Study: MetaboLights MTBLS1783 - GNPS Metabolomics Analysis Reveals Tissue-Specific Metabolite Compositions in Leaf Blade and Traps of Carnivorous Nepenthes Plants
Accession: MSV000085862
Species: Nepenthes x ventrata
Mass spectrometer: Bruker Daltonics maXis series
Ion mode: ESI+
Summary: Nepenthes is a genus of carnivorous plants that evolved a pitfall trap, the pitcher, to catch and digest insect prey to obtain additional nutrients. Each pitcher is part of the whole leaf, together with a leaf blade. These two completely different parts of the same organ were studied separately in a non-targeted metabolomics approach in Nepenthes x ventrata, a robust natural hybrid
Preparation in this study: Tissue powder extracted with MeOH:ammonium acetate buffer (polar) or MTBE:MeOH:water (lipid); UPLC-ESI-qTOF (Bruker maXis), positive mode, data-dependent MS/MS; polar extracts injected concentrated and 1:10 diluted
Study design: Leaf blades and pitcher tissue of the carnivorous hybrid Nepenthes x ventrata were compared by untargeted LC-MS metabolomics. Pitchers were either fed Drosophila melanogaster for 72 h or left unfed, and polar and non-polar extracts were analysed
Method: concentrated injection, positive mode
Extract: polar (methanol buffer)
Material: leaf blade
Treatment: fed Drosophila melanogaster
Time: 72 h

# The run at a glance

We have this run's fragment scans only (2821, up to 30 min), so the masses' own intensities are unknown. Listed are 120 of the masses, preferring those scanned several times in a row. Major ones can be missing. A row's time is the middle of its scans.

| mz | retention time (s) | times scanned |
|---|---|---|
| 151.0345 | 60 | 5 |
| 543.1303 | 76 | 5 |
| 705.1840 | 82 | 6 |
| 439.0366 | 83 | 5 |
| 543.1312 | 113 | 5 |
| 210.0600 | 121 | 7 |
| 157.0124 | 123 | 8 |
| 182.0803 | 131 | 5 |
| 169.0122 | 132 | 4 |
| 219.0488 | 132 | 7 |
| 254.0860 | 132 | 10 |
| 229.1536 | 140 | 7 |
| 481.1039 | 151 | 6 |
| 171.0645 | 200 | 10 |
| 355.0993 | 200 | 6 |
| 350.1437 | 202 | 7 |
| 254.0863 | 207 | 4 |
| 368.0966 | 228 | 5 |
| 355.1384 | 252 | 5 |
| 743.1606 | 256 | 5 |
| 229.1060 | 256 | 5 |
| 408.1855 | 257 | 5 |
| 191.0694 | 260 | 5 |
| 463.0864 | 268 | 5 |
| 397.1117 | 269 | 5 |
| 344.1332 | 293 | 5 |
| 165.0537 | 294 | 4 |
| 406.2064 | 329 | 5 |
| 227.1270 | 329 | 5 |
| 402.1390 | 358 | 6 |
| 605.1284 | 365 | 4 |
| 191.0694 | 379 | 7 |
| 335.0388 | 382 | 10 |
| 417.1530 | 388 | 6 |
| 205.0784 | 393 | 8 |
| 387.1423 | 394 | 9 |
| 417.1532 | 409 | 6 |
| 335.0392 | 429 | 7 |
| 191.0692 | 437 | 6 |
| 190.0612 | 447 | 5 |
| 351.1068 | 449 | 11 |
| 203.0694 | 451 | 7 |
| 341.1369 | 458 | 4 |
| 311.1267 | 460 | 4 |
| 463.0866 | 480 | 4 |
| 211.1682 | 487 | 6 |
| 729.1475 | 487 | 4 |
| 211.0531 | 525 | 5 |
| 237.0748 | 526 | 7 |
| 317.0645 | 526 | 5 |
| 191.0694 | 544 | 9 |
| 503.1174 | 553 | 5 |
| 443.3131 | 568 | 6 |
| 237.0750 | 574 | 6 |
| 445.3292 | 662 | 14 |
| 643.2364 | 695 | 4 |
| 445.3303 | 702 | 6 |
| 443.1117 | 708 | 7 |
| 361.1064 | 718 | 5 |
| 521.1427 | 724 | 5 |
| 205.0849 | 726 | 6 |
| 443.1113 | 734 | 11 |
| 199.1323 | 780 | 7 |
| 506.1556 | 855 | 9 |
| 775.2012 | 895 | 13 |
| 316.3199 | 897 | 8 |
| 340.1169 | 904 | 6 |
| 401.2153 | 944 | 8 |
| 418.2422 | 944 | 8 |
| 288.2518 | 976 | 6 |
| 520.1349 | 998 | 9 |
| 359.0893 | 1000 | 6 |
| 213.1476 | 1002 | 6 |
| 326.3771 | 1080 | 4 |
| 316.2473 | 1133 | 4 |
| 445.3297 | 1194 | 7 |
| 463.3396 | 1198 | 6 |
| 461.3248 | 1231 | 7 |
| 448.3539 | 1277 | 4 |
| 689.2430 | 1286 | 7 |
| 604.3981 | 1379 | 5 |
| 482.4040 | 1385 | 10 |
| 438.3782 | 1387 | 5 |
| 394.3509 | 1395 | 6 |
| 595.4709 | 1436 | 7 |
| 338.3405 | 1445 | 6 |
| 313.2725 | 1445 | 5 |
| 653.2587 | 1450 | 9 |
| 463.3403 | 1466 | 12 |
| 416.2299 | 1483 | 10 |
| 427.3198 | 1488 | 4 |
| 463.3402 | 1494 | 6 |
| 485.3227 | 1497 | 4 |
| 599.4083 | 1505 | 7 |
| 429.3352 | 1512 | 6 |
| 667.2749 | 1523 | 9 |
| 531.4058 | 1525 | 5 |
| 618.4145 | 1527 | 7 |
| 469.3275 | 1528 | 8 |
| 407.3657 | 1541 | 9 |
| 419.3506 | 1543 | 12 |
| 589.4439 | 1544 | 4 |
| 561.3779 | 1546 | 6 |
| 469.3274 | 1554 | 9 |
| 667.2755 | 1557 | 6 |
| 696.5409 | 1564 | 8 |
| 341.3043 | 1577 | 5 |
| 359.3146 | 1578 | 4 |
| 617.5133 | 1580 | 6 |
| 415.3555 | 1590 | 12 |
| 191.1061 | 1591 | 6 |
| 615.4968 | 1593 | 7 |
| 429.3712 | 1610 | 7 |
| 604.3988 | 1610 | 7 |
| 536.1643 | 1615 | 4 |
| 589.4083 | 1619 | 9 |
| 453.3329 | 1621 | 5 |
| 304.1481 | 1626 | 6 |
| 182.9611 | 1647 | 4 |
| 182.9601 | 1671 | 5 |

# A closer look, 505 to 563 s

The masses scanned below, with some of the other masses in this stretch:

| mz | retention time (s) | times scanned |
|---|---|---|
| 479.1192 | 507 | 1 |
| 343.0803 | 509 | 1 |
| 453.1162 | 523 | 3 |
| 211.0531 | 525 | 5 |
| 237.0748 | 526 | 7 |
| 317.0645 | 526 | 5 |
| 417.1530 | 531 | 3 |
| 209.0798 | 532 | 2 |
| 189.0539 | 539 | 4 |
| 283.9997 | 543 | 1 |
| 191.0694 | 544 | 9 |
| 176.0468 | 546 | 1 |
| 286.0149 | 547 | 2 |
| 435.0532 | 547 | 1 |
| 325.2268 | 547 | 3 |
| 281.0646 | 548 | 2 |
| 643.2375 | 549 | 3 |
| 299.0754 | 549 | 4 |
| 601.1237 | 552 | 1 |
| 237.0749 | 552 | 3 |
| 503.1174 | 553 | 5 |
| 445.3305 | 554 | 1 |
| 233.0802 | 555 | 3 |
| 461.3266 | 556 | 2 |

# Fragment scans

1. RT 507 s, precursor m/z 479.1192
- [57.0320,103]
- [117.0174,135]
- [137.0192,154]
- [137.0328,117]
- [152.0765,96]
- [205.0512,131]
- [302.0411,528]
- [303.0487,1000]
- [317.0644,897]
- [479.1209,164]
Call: Composition C22H23O12+; not identified further. This scan alone may not settle the call.
Fragment ions:
- 479.1209: C22H23O12+ precursor
- 317.0644: C16H13O7+
- 303.0487: C15H11O7+
- 302.0411: C15H10O7+•
- 117.0174: C4H5O4+

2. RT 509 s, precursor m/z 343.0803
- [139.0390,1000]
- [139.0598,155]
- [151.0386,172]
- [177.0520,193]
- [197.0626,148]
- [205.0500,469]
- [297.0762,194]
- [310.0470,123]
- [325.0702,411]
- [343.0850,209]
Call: Tentative composition C18H15O7+.
Fragment ions:
- 325.0702: C18H13O6+
- 310.0470: C17H10O6+•
- 297.0762: C17H13O5+
- 151.0386: C8H7O3+
- 139.0390: C7H7O3+

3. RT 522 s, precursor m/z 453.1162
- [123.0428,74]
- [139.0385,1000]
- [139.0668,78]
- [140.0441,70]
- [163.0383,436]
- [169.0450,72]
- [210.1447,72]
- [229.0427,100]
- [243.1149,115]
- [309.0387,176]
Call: Tentative composition C24H21O9+. This scan alone may not settle the call.
Possible structures for C24H20O9 [M+H]+ (probability):
- CC(=O)Oc1ccccc1C(=O)OC1Cc2c(O)cc(O)cc2OC1c1ccc(O)c(O)c1, p=0.17
- Epigallocatechin 3-O-p-coumarate, O=C(C=Cc1ccc(O)cc1)OC1Cc2c(O)cc(O)cc2OC1c1cc(O)c(O)c(O)c1, p=0.10
- O=C(C=Cc1ccccc1O)OC1Cc2c(O)cc(O)cc2OC1c1cc(O)c(O)c(O)c1, p=0.03
- Cc1c(O)cc(C=CC(=O)O)c2cc(C3Oc4cc(O)cc(O)c4CC3O)cc(=O)c(O)c12, p=0.03
- other, p=0.67
Fragment ions:
- 309.0387: C17H9O6+
- 243.1149: C19H15+
- 163.0383: C9H7O3+
- 139.0385: C7H7O3+
- 123.0428: C7H7O2+

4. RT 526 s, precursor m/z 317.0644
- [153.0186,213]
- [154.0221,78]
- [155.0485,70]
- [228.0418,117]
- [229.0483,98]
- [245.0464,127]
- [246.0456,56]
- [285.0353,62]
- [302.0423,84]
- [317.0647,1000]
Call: Composition C16H13O7+; not identified further.

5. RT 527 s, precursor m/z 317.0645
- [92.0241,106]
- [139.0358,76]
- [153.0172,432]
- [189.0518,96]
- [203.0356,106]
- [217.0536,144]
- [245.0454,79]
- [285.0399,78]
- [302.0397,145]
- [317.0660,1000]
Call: Composition C16H13O7+; not identified further.

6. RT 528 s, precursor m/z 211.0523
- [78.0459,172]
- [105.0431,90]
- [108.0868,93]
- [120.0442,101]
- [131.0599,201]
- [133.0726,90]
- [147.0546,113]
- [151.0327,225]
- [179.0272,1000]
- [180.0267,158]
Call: Ion C9H11N2O2S+, likely [M+H]+ of C9H10N2O2S; structure open.
Fragment ions:
- 179.0272: C8H7N2OS+
- 151.0327: C7H7N2S+
- 147.0546: C8H7N2O+
- 131.0599: C8H7N2+
- 120.0442: C7H6NO+
- 78.0459: C6H6+•

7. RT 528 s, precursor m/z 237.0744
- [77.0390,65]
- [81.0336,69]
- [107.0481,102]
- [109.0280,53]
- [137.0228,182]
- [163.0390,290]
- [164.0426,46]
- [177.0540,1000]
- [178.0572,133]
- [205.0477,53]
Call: Ion C12H13O5+, likely [M+H]+ of C12H12O5; structure open.
Fragment ions:
- 177.0540: C10H9O3+
- 163.0390: C9H7O3+
- 137.0228: C7H5O3+
- 109.0280: C6H5O2+
- 107.0481: C7H7O+
- 81.0336: C5H5O+
- 77.0390: C6H5+

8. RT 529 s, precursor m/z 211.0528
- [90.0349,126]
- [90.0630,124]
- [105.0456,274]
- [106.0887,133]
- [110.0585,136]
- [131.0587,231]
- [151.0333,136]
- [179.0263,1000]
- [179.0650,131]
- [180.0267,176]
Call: Ion C9H11N2O2S+, likely [M+H]+ of C9H10N2O2S; structure open.

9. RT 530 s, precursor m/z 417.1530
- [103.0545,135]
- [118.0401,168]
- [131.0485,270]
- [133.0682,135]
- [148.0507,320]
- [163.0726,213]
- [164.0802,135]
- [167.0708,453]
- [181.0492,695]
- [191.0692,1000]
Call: Tentative composition C22H25O8+.
Fragment ions:
- 191.0692: C11H11O3+
- 181.0492: C9H9O4+
- 148.0507: C9H8O2+•
- 131.0485: C9H7O+
- 118.0401: C8H6O+•
- 103.0545: C8H7+

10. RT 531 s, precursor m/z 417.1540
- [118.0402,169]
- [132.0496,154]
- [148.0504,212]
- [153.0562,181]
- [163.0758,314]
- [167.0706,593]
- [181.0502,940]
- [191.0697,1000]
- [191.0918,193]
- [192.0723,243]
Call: Tentative composition C22H25O8+. This scan alone may not settle the call.

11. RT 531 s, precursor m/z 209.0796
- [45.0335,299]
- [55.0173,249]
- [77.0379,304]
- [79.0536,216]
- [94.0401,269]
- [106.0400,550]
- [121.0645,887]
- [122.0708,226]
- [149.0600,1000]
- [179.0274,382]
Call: Ion C11H13O4+, likely [M+H]+ of C11H12O4; structure open.
Fragment ions:
- 149.0600: C9H9O2+
- 121.0645: C8H9O+
- 106.0400: C7H6O+•
- 94.0401: C6H6O+•
- 79.0536: C6H7+
- 77.0379: C6H5+
- 55.0173: C3H3O+
- 45.0335: C2H5O+

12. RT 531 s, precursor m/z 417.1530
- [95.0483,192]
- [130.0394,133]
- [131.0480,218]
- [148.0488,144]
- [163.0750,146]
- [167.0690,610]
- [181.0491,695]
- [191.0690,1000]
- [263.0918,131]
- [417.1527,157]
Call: Tentative composition C22H25O8+.
Fragment ions:
- 417.1527: C22H25O8+ precursor
- 263.0918: C14H15O5+
- 191.0690: C11H11O3+
- 181.0491: C9H9O4+
- 167.0690: C9H11O3+
- 163.0750: C10H11O2+
- 131.0480: C9H7O+
- 95.0483: C6H7O+

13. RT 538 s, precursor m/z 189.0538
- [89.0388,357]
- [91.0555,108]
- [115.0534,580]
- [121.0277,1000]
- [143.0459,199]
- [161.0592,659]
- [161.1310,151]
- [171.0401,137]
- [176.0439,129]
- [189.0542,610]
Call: Tentatively Plumbagin, CC1=CC(=O)c2c(O)cccc2C1=O or a related isomer (C11H8O3, [M+H]+). This scan alone may not settle the call.
Possible structures for C11H8O3 [M+H]+ (probability):
- Plumbagin, CC1=CC(=O)c2c(O)cccc2C1=O, p=0.30
- Isoplumbagin, CC1=CC(=O)c2cccc(O)c2C1=O, p=0.06
- other, p=0.64
Fragment ions:
- 189.0542: C11H9O3+ precursor
- 161.0592: C10H9O2+
- 121.0277: C7H5O2+
- 115.0534: C9H7+
- 89.0388: C7H5+

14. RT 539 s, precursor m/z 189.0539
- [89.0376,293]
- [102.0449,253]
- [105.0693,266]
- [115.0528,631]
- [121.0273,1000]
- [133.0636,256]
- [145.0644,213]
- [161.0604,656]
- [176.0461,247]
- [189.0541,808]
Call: Tentatively Plumbagin, CC1=CC(=O)c2c(O)cccc2C1=O or a related isomer (C11H8O3, [M+H]+).
Possible structures for C11H8O3 [M+H]+ (probability):
- Plumbagin, CC1=CC(=O)c2c(O)cccc2C1=O, p=0.32
- Isoplumbagin, CC1=CC(=O)c2cccc(O)c2C1=O, p=0.07
- other, p=0.61
Fragment ions:
- 189.0541: C11H9O3+ precursor
- 176.0461: C10H8O3+•
- 145.0644: C10H9O+
- 133.0636: C9H9O+
- 121.0273: C7H5O2+
- 105.0693: C8H9+
- 89.0376: C7H5+

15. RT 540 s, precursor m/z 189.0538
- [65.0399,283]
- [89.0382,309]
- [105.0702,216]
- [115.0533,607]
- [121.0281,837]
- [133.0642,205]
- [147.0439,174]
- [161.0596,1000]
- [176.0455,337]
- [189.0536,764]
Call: Composition C11H9O3+; not identified further.
Fragment ions:
- 189.0536: C11H9O3+ precursor
- 176.0455: C10H8O3+•
- 161.0596: C10H9O2+
- 147.0439: C9H7O2+
- 133.0642: C9H9O+
- 121.0281: C7H5O2+
- 115.0533: C9H7+
- 105.0702: C8H9+
- 89.0382: C7H5+

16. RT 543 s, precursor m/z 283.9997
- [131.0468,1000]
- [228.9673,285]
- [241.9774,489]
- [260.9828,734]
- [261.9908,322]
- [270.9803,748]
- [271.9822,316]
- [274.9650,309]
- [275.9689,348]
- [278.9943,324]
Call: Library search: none. Formula: undetermined.

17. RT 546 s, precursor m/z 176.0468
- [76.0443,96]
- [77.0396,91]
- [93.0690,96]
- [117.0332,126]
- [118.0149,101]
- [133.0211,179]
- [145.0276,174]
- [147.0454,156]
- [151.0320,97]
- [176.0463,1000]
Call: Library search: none. Formula: undetermined. Low-mass fragments fit 93.0690 C7H9+.

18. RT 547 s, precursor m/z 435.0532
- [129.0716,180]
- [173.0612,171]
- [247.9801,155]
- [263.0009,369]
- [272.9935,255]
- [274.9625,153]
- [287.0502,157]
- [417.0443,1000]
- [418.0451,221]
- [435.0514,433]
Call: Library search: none. Ranked ion formulas (unconfirmed): C16H15F3N2O7P+, score 0.21. Precursor loses H2O to 417.0443.

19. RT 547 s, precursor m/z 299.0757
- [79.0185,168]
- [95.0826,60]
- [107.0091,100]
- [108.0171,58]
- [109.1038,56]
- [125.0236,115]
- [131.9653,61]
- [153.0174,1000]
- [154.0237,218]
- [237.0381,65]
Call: Tentative composition C13H15O8+.
Fragment ions:
- 237.0381: C11H9O6+
- 153.0174: C7H5O4+
- 125.0236: C6H5O3+
- 79.0185: C5H3O+

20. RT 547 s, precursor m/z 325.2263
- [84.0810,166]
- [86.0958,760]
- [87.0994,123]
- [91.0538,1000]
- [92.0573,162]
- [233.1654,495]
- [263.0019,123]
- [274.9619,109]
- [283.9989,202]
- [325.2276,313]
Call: Composition C21H29N2O+; not identified further.
Fragment ions:
- 325.2276: C21H29N2O+ precursor
- 91.0538: C7H7+
- 86.0958: C5H12N+
- 84.0810: C5H10N+

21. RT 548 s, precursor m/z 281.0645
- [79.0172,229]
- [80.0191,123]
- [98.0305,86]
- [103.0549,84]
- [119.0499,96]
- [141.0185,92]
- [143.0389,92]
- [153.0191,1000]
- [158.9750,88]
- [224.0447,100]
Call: Composition C13H13O7+; not identified further. This scan alone may not settle the call.

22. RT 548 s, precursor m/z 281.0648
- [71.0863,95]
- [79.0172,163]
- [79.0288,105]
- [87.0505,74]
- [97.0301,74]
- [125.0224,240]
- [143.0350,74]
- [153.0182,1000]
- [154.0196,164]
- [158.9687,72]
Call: Ion C13H13O7+, likely [M+H]+ of C13H12O7; structure open. Likely class: Benzene and substituted derivatives.
Fragment ions:
- 153.0182: C7H5O4+
- 125.0224: C6H5O3+
- 79.0172: C5H3O+

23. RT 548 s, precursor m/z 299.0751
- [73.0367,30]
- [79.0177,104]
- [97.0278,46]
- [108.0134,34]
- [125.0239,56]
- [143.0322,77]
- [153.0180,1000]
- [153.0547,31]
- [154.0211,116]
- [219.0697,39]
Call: Tentative composition C13H15O8+. This scan alone may not settle the call.
Fragment ions:
- 153.0180: C7H5O4+
- 97.0278: C5H5O2+
- 79.0177: C5H3O+

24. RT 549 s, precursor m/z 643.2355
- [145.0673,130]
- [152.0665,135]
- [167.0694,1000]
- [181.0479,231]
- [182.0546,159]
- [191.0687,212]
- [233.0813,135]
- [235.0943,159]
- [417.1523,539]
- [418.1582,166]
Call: Ion C33H39O13+, likely [M+H]+ of C33H38O13; structure open. This scan alone may not settle the call.
Fragment ions:
- 417.1523: C22H25O8+
- 191.0687: C11H11O3+
- 181.0479: C9H9O4+
- 167.0694: C9H11O3+

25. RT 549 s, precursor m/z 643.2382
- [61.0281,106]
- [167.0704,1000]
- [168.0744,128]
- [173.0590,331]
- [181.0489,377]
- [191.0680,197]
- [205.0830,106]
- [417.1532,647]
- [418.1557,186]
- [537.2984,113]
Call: Tentative composition C33H39O13+. This scan alone may not settle the call.
Fragment ions:
- 417.1532: C22H25O8+
- 181.0489: C9H9O4+
- 173.0590: C11H9O2+
- 167.0704: C9H11O3+
- 61.0281: C2H5O2+

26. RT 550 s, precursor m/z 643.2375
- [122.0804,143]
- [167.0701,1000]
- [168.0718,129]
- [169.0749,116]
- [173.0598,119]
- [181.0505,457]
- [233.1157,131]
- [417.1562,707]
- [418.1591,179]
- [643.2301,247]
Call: Tentative composition C33H39O13+. This scan alone may not settle the call.

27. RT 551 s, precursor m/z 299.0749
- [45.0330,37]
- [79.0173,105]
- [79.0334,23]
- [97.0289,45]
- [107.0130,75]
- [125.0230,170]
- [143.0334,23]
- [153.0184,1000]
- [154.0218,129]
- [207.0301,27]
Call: Composition C13H15O8+; not identified further. Likely class: Benzene and substituted derivatives.
Possible structures (probability):
- O=C(OC1COC2C(O)COC12)c1cc(O)c(O)c(O)c1 as [M+H]+, p=0.08
- CC1OC(O)C(OC(=O)c2cc(O)c(O)c(O)c2)C(O)C1O as [M+H-H2O]+ (in silico), p=0.06
- CC(O)C(O)C(O)C(C=O)OC(=O)c1cc(O)c(O)c(O)c1 as [M+H-H2O]+ (in silico), p=0.06
- CC1OC(O)C(O)C(OC(=O)c2cc(O)c(O)c(O)c2)C1O as [M+H-H2O]+, p=0.05
- other, p=0.75
Fragment ions:
- 153.0184: C7H5O4+
- 125.0230: C6H5O3+
- 97.0289: C5H5O2+
- 79.0173: C5H3O+

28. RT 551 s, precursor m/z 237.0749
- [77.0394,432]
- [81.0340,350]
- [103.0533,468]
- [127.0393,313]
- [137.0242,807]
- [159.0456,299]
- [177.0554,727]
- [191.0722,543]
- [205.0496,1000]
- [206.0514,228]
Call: Composition C12H13O5+; not identified further. This scan alone may not settle the call.

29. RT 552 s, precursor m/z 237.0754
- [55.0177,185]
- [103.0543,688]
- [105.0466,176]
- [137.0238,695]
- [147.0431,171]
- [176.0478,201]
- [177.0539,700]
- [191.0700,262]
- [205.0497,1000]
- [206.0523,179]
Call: Ion C12H13O5+, likely [M+H]+ of C12H12O5; structure open.
Fragment ions:
- 205.0497: C11H9O4+
- 191.0700: C11H11O3+
- 177.0539: C10H9O3+
- 147.0431: C9H7O2+
- 137.0238: C7H5O3+
- 103.0543: C8H7+
- 55.0177: C3H3O+

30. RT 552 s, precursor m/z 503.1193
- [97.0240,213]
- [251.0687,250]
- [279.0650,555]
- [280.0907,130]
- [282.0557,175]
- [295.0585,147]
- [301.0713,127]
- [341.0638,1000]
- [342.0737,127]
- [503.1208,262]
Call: Tentative composition C24H23O12+. This scan alone may not settle the call.
Possible structures for C24H22O12 [M+H]+ (probability):
- O=C(O)C1=CC2=C(OC3OC(CO)C(O)C(O)C3O)C(c3ccc(O)cc3)Oc3cc(O)cc(c32)O1, p=0.10
- Cc1cc2c(OC3OC(CO)C(O)C(O)C3O)c(-c3cc(O)c(O)c(O)c3)oc3cc(=O)cc(o1)c32, p=0.09
- other, p=0.81
Fragment ions:
- 503.1208: C24H23O12+ precursor
- 342.0737: C18H14O7+•
- 341.0638: C18H13O7+
- 295.0585: C17H11O5+
- 279.0650: C17H11O4+
- 251.0687: C16H11O3+

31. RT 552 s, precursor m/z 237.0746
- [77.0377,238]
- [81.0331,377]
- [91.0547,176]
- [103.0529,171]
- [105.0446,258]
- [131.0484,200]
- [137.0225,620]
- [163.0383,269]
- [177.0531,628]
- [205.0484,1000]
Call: Ion C12H13O5+, likely [M+H]+ of C12H12O5; structure open.
Fragment ions:
- 205.0484: C11H9O4+
- 177.0531: C10H9O3+
- 163.0383: C9H7O3+
- 137.0225: C7H5O3+
- 131.0484: C9H7O+
- 91.0547: C7H7+
- 81.0331: C5H5O+
- 77.0377: C6H5+

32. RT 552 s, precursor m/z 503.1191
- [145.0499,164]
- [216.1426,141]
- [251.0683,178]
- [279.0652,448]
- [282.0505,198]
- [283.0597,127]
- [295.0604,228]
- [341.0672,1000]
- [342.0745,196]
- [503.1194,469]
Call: Tentative composition C24H23O12+. This scan alone may not settle the call.

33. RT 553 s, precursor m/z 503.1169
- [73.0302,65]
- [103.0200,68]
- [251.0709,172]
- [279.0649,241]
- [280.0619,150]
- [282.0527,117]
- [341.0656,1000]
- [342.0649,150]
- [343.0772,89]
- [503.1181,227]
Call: Tentative composition C24H23O12+. This scan alone may not settle the call.
Possible structures for C24H22O12 [M+H]+ (probability):
- O=C(O)C1=CC2=C(OC3OC(CO)C(O)C(O)C3O)C(c3ccc(O)cc3)Oc3cc(O)cc(c32)O1, p=0.10
- Cc1cc2c(OC3OC(CO)C(O)C(O)C3O)c(-c3cc(O)c(O)c(O)c3)oc3cc(=O)cc(o1)c32, p=0.09
- other, p=0.81
Fragment ions:
- 503.1181: C24H23O12+ precursor
- 341.0656: C18H13O7+
- 282.0527: C16H10O5+•
- 279.0649: C17H11O4+

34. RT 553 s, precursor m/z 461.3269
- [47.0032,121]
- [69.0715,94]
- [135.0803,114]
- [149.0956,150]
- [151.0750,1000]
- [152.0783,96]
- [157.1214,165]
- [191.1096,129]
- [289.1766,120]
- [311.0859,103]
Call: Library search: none. Formula: undetermined. Low-mass fragments fit 149.0956 C10H13O+, 135.0803 C9H11O+.

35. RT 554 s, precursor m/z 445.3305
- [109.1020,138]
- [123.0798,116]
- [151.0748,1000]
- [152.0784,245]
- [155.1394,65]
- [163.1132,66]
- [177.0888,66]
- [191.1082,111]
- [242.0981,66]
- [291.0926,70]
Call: Tentative composition C28H45O4+. Likely class: Prenol lipids.
Fragment ions:
- 151.0748: C9H11O2+
- 123.0798: C8H11O+

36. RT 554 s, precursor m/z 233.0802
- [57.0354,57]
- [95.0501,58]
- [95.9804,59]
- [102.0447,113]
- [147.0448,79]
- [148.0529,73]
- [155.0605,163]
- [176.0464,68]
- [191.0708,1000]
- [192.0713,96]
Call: Composition C13H13O4+; not identified further. This scan alone may not settle the call.

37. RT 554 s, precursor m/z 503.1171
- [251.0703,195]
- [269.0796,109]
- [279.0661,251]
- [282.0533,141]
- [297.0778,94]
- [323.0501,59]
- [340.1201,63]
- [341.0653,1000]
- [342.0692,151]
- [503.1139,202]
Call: Tentative composition C24H23O12+. This scan alone may not settle the call.
Possible structures for C24H22O12 [M+H]+ (probability):
- O=C(O)C1=CC2=C(OC3OC(CO)C(O)C(O)C3O)C(c3ccc(O)cc3)Oc3cc(O)cc(c32)O1, p=0.10
- Cc1cc2c(OC3OC(CO)C(O)C(O)C3O)c(-c3cc(O)c(O)c(O)c3)oc3cc(=O)cc(o1)c32, p=0.09
- other, p=0.81
Fragment ions:
- 503.1139: C24H23O12+ precursor
- 341.0653: C18H13O7+
- 269.0796: C16H13O4+
- 251.0703: C16H11O3+

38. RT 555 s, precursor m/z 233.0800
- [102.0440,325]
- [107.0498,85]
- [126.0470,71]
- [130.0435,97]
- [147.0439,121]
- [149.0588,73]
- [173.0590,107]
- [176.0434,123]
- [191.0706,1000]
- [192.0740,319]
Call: Ion C13H13O4+, likely [M+H]+ of C13H12O4; structure open. This scan alone may not settle the call.
Fragment ions:
- 191.0706: C11H11O3+
- 173.0590: C11H9O2+
- 149.0588: C9H9O2+
- 147.0439: C9H7O2+

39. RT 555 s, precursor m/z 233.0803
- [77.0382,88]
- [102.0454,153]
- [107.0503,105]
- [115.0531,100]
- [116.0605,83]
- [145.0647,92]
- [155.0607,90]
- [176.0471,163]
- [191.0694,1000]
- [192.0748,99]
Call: Ion C13H13O4+, likely [M+H]+ of C13H12O4; structure open. This scan alone may not settle the call.
Fragment ions:
- 191.0694: C11H11O3+
- 176.0471: C10H8O3+•
- 145.0647: C10H9O+
- 115.0531: C9H7+
- 102.0454: C8H6+•
- 77.0382: C6H5+

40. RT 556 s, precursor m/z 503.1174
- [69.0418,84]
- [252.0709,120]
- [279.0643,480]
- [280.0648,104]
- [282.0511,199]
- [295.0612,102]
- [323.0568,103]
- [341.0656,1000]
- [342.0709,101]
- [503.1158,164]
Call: Tentative composition C24H23O12+. This scan alone may not settle the call.
Possible structures for C24H22O12 [M+H]+ (probability):
- O=C(O)C1=CC2=C(OC3OC(CO)C(O)C(O)C3O)C(c3ccc(O)cc3)Oc3cc(O)cc(c32)O1, p=0.10
- Cc1cc2c(OC3OC(CO)C(O)C(O)C3O)c(-c3cc(O)c(O)c(O)c3)oc3cc(=O)cc(o1)c32, p=0.09
- other, p=0.81
Fragment ions:
- 503.1158: C24H23O12+ precursor
- 341.0656: C18H13O7+
- 282.0511: C16H10O5+•
- 279.0643: C17H11O4+

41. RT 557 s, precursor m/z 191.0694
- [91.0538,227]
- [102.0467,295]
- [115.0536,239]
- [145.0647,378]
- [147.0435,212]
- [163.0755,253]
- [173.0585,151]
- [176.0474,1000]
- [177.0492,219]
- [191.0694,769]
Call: Ion C11H11O3+, likely [M+H]+ of C11H10O3; structure open.
Fragment ions:
- 191.0694: C11H11O3+ precursor
- 173.0585: C11H9O2+
- 163.0755: C10H11O2+
- 147.0435: C9H7O2+
- 145.0647: C10H9O+
- 115.0536: C9H7+
- 102.0467: C8H6+•
- 91.0538: C7H7+

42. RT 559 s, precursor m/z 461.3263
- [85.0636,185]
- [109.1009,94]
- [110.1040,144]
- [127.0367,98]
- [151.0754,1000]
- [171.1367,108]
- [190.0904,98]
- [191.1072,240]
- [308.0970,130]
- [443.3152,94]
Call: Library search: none. Formula: undetermined. Low-mass fragments fit 151.0754 C9H11O2+, 109.1009 C8H13+.

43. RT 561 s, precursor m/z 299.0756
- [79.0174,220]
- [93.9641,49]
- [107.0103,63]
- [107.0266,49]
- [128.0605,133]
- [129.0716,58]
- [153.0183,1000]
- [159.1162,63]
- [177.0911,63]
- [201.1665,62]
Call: Ion C13H15O8+, likely [M+H]+ of C13H14O8; structure open. This scan alone may not settle the call.
Fragment ions:
- 177.0911: C11H13O2+
- 153.0183: C7H5O4+
- 79.0174: C5H3O+

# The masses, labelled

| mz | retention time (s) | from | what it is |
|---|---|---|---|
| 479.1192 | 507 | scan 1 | probably C22H23O12+ |
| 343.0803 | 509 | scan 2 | tentatively C18H15O7+ |
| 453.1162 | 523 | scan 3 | tentatively C24H21O9+ |
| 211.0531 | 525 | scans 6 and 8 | probably C9H10N2O2S [M+H]+ |
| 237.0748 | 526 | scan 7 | probably C12H12O5 [M+H]+ |
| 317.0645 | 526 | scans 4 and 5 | probably C16H13O7+ |
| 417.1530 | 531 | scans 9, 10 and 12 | tentatively C22H25O8+ |
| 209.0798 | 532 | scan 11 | probably C11H12O4 [M+H]+ |
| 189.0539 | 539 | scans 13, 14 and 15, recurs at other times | tentatively Plumbagin or an isomer, C11H8O3 [M+H]+ (perhaps background, or a peak's tail) |
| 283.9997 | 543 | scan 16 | unassigned |
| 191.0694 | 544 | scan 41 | probably C11H10O3 [M+H]+ |
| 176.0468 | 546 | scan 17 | unassigned |
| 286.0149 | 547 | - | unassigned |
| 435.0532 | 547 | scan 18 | unassigned |
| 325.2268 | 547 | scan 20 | C21H29N2O+ |
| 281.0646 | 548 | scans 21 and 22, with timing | probably [M+H-H2O]+ of the molecule that gives 299.0754 (C13H14O8) |
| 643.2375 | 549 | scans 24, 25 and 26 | probably C33H38O13 [M+H]+ |
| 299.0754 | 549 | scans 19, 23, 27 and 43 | probably C13H14O8 [M+H]+ |
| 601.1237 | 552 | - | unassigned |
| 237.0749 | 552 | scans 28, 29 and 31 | probably C12H12O5 [M+H]+ |
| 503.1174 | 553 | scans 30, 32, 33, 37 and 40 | tentatively C24H23O12+ |
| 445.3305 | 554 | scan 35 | tentatively C28H45O4+ |
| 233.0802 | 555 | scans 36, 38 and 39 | probably C13H12O4 [M+H]+ |
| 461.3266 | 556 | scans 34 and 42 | unassigned |

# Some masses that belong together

- At 549 s, 2 masses probably come from one molecule, C13H14O8: 299.0754 [M+H]+ and 281.0646 [M+H-H2O]+.